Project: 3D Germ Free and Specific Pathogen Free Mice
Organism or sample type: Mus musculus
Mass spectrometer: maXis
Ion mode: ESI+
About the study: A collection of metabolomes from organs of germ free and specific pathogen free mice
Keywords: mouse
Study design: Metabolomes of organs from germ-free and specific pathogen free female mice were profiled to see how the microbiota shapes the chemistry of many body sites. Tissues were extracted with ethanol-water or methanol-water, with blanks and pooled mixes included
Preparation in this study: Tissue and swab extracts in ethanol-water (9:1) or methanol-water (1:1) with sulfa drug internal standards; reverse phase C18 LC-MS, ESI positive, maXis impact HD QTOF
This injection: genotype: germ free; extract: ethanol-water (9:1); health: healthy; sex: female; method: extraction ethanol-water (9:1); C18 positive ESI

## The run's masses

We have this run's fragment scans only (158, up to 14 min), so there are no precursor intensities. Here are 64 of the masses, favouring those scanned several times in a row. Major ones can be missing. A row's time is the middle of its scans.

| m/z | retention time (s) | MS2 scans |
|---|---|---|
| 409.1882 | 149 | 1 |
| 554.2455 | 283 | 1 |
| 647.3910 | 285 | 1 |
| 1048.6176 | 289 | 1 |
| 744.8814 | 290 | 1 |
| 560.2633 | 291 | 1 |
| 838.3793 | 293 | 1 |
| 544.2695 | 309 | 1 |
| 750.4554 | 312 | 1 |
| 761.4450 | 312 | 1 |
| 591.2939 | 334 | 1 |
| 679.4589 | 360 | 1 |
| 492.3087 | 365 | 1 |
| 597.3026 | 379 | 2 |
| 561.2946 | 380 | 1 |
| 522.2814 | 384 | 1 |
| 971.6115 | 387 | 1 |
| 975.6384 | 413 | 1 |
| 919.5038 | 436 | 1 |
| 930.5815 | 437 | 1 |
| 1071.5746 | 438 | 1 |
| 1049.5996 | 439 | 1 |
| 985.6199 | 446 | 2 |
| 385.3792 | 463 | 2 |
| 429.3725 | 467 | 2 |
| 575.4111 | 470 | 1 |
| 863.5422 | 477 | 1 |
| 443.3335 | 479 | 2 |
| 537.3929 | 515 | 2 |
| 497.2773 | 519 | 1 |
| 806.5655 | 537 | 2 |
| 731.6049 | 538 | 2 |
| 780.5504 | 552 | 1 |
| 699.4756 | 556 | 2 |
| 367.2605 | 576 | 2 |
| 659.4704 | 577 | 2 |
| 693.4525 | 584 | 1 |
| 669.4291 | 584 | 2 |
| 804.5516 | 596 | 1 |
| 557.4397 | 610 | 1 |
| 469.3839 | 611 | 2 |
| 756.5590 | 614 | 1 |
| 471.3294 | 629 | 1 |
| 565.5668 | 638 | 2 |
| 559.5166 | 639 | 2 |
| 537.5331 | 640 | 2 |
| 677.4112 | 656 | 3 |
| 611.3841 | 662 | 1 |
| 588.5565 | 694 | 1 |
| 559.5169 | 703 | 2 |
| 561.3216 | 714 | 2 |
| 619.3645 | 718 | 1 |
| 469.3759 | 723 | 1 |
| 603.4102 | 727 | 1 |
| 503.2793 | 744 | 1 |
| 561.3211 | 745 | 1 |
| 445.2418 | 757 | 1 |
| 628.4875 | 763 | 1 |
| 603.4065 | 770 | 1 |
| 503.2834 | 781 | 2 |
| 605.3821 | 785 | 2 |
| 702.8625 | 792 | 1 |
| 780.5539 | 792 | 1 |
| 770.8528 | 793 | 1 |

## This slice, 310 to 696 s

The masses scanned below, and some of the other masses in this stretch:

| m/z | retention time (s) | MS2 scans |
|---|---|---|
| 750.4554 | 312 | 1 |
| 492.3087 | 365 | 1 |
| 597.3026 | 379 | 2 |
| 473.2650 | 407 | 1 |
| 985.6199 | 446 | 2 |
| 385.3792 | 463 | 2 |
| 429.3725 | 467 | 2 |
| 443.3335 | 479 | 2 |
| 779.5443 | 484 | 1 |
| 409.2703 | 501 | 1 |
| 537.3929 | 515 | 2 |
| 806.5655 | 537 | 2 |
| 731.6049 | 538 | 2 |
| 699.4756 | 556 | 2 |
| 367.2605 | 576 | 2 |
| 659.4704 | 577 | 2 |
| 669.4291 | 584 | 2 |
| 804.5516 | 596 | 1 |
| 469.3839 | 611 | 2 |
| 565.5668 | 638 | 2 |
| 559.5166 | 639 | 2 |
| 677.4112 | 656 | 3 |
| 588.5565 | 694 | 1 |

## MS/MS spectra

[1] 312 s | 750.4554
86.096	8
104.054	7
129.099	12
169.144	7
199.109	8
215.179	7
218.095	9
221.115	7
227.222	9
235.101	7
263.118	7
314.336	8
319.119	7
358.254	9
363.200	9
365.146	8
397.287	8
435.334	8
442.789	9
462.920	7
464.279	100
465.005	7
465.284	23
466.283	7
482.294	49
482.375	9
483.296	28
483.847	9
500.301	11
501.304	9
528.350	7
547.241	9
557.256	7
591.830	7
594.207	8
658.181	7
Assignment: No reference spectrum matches. Formula: undetermined. Low-mass fragments fit 86.096 C5H12N+.

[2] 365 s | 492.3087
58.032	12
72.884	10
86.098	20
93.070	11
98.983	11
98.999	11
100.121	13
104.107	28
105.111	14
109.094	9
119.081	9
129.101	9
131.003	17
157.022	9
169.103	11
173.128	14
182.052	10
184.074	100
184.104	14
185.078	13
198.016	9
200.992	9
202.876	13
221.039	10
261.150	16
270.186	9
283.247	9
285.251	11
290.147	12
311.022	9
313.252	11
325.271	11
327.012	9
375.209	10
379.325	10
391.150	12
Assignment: Tentatively the lipid LPC 16:2 (C24H46NO7P, [M+H]+).

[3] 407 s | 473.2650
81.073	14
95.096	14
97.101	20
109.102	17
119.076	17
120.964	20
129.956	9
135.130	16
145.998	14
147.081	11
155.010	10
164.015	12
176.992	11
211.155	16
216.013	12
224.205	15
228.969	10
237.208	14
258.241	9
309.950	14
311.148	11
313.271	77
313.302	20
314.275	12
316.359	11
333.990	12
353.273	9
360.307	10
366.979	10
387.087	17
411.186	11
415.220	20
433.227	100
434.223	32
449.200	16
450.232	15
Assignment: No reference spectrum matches. Formula: undetermined. Low-mass fragments fit 109.102 C8H13+, 97.101 C7H13+.

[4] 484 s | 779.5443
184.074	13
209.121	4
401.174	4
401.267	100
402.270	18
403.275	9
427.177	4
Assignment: Ion formula probably C46H76NaO8+. Confidence 0.70.

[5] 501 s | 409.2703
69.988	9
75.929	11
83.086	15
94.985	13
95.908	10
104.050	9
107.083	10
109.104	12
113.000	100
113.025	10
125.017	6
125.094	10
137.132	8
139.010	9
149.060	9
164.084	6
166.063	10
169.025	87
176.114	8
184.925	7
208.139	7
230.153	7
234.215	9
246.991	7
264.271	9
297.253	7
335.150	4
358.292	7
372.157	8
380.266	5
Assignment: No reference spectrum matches. Formula: undetermined. Low-mass fragments fit 137.132 C10H17+, 104.050 C7H6N+, 83.086 C6H11+.

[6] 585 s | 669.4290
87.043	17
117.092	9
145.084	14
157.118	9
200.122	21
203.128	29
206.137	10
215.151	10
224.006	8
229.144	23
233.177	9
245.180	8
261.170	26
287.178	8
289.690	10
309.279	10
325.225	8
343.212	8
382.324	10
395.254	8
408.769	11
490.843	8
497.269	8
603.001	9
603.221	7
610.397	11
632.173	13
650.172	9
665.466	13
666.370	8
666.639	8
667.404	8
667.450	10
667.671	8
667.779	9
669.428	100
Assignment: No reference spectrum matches. Formula: undetermined. Low-mass fragments fit 117.092 C6H13O2+, 87.043 C4H7O2+.

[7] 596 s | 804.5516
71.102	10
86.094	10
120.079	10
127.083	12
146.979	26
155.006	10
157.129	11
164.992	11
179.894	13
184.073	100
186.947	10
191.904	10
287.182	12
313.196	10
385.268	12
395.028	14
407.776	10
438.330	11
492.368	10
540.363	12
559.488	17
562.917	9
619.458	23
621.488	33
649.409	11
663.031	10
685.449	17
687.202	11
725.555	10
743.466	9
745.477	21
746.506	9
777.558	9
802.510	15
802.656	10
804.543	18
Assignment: Ion formula probably C46H79NO8P+. Confidence 0.75. Class: Glycerophospholipids.
Peak assignments:
745.477 C43H70O8P+ (C3H9N lost)
685.449 C40H64NO6P+•
649.409 C36H60NO7P+•
492.368 C29H50NO5+
313.196 C24H25+
184.073 C5H15NO4P+

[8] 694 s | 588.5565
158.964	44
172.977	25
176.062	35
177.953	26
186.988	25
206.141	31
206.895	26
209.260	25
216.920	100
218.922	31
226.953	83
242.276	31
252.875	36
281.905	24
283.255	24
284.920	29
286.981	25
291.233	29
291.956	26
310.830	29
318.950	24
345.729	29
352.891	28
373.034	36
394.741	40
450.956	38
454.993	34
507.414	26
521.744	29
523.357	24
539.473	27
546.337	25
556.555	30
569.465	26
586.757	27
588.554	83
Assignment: Likely inorganic or metal-containing ion. Confidence 0.65.

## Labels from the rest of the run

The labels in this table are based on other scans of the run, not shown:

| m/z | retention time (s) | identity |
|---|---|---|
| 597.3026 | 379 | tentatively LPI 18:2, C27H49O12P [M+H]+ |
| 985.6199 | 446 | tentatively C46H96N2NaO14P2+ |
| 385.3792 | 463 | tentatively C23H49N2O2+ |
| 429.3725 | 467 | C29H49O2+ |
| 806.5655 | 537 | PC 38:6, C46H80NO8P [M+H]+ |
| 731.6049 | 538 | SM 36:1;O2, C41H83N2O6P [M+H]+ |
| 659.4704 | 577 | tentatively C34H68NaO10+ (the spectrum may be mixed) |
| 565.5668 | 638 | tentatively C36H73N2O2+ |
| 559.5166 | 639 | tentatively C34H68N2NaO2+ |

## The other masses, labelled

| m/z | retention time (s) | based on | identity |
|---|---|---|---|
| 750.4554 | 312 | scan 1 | unassigned |
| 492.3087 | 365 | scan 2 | tentatively LPC 16:2, C24H46NO7P [M+H]+ |
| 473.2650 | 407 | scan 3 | unassigned |
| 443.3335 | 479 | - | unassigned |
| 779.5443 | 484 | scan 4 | tentatively C46H76NaO8+ |
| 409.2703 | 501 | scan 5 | unassigned |
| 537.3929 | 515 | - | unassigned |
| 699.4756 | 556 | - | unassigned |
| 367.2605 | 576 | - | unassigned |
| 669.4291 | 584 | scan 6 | unassigned |
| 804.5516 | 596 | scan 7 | tentatively C46H79NO8P+ |
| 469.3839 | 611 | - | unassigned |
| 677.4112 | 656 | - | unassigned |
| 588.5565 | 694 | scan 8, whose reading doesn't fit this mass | unassigned |